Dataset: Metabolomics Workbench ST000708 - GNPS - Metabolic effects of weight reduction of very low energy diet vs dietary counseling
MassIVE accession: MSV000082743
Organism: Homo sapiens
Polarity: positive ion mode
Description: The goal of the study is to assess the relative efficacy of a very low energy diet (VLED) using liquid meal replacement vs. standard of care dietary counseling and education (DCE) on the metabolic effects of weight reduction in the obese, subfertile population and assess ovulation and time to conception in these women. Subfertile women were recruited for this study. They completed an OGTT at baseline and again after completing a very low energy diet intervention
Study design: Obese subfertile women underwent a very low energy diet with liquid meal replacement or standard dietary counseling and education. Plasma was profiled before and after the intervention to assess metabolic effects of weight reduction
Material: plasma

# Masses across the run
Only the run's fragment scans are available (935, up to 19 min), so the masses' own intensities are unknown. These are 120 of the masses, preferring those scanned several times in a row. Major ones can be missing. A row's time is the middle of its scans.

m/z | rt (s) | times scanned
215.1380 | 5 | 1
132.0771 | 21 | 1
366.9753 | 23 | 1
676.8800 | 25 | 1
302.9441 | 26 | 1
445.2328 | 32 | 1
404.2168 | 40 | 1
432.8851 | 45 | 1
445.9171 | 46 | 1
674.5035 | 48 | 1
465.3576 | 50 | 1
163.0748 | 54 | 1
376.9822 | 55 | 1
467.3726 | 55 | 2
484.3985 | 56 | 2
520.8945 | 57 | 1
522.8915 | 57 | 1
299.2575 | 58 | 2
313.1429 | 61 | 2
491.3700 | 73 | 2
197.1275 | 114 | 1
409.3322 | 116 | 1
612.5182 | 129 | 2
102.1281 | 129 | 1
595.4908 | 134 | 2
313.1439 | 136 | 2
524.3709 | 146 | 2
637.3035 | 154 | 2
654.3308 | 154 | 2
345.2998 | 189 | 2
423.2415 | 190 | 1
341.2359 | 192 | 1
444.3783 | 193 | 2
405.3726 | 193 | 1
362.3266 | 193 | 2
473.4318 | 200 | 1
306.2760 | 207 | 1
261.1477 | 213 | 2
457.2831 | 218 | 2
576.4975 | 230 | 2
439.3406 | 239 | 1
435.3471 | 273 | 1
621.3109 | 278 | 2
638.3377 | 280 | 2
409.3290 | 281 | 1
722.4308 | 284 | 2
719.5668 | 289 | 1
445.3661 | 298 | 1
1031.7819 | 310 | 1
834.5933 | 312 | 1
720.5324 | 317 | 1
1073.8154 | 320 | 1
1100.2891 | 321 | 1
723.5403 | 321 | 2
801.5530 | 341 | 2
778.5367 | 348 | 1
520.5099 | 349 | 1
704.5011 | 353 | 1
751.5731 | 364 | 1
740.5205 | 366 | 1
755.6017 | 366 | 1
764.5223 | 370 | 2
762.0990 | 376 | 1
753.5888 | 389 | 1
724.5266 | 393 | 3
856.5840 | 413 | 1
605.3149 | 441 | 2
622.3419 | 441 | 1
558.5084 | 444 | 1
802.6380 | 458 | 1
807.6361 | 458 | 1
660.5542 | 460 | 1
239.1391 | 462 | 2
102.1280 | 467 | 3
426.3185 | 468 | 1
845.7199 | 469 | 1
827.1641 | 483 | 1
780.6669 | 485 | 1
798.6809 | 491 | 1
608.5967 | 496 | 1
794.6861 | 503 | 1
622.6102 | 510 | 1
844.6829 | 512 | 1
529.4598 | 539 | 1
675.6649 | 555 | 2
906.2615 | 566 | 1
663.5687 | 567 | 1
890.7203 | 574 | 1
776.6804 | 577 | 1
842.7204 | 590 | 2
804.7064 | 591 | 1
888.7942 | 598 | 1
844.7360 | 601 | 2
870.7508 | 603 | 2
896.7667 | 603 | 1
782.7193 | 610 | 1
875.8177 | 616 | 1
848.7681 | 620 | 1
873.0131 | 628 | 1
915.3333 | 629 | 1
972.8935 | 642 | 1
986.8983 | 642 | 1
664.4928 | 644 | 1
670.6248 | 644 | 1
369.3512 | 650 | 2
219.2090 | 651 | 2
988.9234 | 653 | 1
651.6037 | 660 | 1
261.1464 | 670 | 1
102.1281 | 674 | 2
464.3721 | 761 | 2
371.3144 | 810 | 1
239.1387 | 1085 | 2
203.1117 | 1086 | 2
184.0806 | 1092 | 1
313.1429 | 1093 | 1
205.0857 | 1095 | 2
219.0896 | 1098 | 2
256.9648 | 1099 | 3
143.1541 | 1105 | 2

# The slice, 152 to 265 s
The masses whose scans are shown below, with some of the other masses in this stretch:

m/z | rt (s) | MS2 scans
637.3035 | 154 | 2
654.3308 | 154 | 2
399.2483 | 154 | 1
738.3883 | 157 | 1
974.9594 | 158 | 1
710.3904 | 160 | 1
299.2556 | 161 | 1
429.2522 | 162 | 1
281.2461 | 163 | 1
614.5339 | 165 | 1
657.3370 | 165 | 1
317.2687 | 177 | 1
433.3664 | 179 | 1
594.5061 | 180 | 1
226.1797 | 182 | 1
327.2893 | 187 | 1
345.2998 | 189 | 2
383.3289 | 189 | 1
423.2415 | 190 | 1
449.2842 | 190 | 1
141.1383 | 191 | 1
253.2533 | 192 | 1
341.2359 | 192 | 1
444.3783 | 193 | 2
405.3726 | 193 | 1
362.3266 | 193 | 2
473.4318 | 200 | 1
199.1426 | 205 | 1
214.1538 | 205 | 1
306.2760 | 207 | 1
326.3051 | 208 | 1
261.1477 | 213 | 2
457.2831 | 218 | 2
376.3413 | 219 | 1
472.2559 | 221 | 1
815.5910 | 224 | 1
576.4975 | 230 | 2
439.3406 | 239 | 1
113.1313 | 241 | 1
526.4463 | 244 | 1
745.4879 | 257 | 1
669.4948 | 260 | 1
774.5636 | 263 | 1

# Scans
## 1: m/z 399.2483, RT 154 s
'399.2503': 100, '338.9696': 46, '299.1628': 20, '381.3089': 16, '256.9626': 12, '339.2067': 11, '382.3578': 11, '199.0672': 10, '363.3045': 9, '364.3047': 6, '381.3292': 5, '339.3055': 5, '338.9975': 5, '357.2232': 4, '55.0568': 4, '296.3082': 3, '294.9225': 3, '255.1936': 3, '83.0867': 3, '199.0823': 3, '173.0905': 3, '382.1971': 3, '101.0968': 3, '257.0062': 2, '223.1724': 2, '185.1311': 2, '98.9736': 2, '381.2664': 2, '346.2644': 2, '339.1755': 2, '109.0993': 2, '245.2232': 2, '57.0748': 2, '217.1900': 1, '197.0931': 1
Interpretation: Best ion formula, uncertain: C18H40O7P+.

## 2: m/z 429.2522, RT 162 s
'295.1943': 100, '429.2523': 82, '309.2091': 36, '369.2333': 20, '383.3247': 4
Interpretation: Formula candidates: C19H43O6P2+, score 0.21. Mass differences fit C2H4O2 to 369.2333.

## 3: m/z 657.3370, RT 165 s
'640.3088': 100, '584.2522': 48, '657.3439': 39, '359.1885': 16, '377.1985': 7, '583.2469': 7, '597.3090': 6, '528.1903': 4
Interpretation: Formula candidates: C35H49N2O10+, score 0.41. Mass differences fit NH3 to 640.3088.

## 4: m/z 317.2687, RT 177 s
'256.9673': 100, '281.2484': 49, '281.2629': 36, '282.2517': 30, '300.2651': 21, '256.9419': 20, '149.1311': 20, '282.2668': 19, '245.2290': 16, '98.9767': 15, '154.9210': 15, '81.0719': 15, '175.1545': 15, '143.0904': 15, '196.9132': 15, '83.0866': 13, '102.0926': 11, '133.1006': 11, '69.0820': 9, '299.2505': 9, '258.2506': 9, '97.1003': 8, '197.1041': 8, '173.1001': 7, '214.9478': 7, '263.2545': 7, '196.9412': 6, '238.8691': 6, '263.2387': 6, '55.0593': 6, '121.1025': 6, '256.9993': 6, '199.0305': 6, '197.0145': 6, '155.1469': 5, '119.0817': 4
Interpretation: Best ion formula, uncertain: C18H37O4+. Some main peaks are unassigned, so the spectrum may be mixed.

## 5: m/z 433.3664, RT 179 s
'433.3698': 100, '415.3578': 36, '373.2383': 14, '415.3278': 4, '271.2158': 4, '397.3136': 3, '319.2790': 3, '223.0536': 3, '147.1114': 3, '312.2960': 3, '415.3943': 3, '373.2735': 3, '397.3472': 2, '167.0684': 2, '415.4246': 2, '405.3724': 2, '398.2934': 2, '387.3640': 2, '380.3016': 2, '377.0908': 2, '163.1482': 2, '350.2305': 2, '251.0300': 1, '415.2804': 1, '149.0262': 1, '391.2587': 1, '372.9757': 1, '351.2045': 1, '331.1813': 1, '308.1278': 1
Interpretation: Best ion formula, uncertain: C28H49O3+. Confidence 0.80.
Fragment ions:
433.3698 C28H49O3+ (precursor)
415.3578 C28H47O2+ (H2O lost)
405.3724 C27H49O2+ (CO lost)
397.3472 C28H45O+ (2 H2O lost)
387.3640 C27H47O+ (CH2O2 lost)
163.1482 C12H19+
Ranked candidates for C28H48O3 [M+H]+:
CCC1CC(=O)C(C)(CCC(=O)O)C2CCC3(C)C(C(C)CCCC(C)C)CCC3C12: 10%
CC(C)CCCC(C)C1CCC2C3CCC4CC(O)C(C(=O)O)CC4(C)C3CCC12C: 5%
CC(C)CCCC(C)C1CCC2C3CCC4CC(O)CC(C(=O)O)C4(C)C3CCC12C: 3%
other: 82%

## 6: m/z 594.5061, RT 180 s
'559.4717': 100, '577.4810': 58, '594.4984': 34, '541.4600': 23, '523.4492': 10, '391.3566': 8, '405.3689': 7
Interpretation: Ion C36H68NO5+, likely [M+NH4]+ of C36H64O5; structure open. Confidence 0.88.
Fragment ions:
577.4810 C36H65O5+ (NH3 lost)
559.4717 C36H63O4+ (H2O + NH3 lost)
541.4600 C36H61O3+ (2 H2O + NH3 lost)
523.4492 C36H59O2+
391.3566 C26H47O2+

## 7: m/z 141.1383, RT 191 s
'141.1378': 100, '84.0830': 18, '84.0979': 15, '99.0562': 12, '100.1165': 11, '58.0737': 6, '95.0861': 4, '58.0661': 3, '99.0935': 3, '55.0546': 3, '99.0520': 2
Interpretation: Best ion formula, uncertain: C8H17N2+.

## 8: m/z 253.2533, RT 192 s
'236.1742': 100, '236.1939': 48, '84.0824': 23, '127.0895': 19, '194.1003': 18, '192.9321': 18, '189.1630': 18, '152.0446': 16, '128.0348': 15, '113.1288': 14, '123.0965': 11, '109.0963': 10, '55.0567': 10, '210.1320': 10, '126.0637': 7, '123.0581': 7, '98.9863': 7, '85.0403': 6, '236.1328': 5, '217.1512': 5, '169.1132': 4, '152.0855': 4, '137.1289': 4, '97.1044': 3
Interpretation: Not annotated.

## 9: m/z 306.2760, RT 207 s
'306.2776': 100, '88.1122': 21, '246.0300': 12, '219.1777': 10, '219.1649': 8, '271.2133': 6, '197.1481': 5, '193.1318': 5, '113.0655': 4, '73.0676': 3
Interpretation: Best ion formula, uncertain: C18H37NNaO+. Another ion of the same compound would help confirm this.

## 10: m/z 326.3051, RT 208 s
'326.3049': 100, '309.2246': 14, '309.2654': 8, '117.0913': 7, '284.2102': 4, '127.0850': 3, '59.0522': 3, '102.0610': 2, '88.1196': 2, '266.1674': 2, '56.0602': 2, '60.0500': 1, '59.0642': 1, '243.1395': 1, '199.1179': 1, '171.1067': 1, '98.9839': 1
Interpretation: Best ion formula, uncertain: C20H40NO2+.

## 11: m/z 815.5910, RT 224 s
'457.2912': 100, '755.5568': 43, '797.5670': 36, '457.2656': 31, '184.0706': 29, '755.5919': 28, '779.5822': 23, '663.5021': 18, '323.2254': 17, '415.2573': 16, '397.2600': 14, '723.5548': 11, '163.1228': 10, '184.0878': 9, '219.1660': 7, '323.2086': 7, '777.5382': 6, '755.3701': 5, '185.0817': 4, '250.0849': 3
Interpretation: Best ion formula, uncertain: C44H84N2O9P+.

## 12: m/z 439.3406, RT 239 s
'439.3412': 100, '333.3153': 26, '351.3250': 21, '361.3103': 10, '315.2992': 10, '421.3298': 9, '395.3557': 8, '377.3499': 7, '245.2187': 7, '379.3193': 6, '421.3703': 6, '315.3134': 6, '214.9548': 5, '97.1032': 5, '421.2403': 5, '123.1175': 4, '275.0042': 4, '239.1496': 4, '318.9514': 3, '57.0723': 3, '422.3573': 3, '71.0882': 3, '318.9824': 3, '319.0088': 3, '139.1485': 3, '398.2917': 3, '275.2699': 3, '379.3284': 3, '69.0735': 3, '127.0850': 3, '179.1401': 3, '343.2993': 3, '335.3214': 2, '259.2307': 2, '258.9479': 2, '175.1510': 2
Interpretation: Best ion formula, uncertain: C26H47O5+.

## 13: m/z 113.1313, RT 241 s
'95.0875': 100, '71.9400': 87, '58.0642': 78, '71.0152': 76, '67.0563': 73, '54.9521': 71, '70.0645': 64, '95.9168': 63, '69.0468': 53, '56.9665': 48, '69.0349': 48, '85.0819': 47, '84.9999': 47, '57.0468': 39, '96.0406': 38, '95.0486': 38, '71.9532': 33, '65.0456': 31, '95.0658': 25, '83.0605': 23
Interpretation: No annotation.

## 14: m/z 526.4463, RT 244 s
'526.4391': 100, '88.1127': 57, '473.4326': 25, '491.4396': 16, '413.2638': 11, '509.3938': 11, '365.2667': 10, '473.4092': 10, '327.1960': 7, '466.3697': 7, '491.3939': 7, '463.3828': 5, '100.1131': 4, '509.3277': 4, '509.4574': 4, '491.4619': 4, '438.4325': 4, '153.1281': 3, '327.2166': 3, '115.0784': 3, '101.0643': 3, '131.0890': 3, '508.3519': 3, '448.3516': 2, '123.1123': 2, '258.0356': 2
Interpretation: Fragments with one fitting formula: 153.1281 C10H17O+, 88.1127 C5H14N+.

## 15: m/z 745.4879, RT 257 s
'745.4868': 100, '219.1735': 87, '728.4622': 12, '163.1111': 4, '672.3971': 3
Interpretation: [M+NH4]+ of C44H61N3O6; best candidate, uncertain: CC(C)(C)c1cc(Cn2c(=O)n(Cc3cc(C(C)(C)C)c(O)c(C(C)(C)C)c3)c(=O)n(Cc3cc(C(C)(C)C)c(O)c(C(C)(C)C)c3)c2=O)ccc1O. Confidence 0.67. Likely class: Benzene and substituted derivatives.
Fragment ions:
745.4868 C44H65N4O6+ (precursor)
728.4622 C44H62N3O6+ (NH3 lost)
219.1735 C15H23O+
163.1111 C11H15O+
Ranked candidates for C44H61N3O6 [M+NH4]+:
CC(C)(C)c1cc(Cn2c(=O)n(Cc3cc(C(C)(C)C)c(O)c(C(C)(C)C)c3)c(=O)n(Cc3cc(C(C)(C)C)c(O)c(C(C)(C)C)c3)c2=O)ccc1O: 67%
other: 33%

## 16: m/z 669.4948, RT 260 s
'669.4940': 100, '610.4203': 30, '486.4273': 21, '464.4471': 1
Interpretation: A weak lead: SM 30:1;O2, C35H71N2O6P, [M+Na]+. Confidence 0.54.
Fragment ions:
669.4940 C35H71N2NaO6P+ (precursor)
610.4203 C32H62NNaO6P+ (C3H9N lost)

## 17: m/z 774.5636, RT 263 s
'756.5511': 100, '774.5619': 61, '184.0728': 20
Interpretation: Likely the lipid PC 34:2;O (C42H80NO9P, [M+H]+). Confidence 0.75.
Fragment ions:
774.5619 C42H81NO9P+ (precursor)
756.5511 C42H79NO8P+ (H2O lost)
184.0728 C5H15NO4P+

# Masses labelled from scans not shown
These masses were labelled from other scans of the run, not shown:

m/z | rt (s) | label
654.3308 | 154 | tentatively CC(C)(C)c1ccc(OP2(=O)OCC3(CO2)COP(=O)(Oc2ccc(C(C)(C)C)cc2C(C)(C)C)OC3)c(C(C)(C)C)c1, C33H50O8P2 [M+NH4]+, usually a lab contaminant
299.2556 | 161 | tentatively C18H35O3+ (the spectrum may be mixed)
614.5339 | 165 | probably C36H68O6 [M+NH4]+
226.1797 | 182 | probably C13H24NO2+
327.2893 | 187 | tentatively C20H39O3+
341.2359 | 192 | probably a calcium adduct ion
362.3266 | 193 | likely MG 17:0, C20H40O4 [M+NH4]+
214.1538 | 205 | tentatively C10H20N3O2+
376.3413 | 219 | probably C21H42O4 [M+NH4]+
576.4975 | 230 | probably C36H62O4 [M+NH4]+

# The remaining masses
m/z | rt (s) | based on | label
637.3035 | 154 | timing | probably [M+H]+ of the molecule that gives 654.3308 (C33H50O8P2), usually a lab contaminant
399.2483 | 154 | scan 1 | tentatively C18H40O7P+
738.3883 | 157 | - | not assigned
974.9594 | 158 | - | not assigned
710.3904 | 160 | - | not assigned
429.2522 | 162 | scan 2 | not assigned
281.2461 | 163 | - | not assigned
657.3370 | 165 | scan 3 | not assigned
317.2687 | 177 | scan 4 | tentatively C18H37O4+ (the spectrum may be mixed)
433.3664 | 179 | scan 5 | tentatively C28H49O3+
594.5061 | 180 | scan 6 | probably C36H64O5 [M+NH4]+
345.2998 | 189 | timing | probably [M+H]+ of the molecule that gives 362.3266 (likely MG 17:0)
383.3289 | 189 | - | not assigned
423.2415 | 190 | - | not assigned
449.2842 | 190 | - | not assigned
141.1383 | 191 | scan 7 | tentatively C8H17N2+
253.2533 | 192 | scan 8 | not assigned
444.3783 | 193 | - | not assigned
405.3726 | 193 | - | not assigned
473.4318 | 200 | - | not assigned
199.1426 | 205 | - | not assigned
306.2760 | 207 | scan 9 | tentatively C18H37NNaO+
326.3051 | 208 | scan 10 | tentatively C20H40NO2+
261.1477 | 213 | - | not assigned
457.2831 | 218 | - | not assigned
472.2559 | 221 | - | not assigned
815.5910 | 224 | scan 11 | tentatively C44H84N2O9P+
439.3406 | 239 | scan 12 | tentatively C26H47O5+
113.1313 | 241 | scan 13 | not assigned
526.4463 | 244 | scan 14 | not assigned
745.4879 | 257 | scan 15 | tentatively CC(C)(C)c1cc(Cn2c(=O)n(Cc3cc(C(C)(C)C)c(O)c(C(C)(C)C)c3)c(=O)n(Cc3cc(C(C)(C)C)c(O)c(C(C)(C)C)c3)c2=O)ccc1O, C44H61N3O6 [M+NH4]+, usually a lab contaminant
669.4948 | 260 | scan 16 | tentatively SM 30:1;O2, C35H71N2O6P [M+Na]+
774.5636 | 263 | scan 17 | likely PC 34:2;O, C42H80NO9P [M+H]+

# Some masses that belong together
- At 154 s, 2 masses probably come from one molecule, tentatively CC(C)(C)c1ccc(OP2(=O)OCC3(CO2)COP(=O)(Oc2ccc(C(C)(C)C)cc2C(C)(C)C)OC3)c(C(C)(C)C)c1 (C33H50O8P2), usually a lab contaminant: 654.3308 [M+NH4]+ and 637.3035 [M+H]+.
- At 193 s, 2 masses probably come from one molecule, likely MG 17:0 (C20H40O4): 362.3266 [M+NH4]+ and 345.2998 [M+H]+.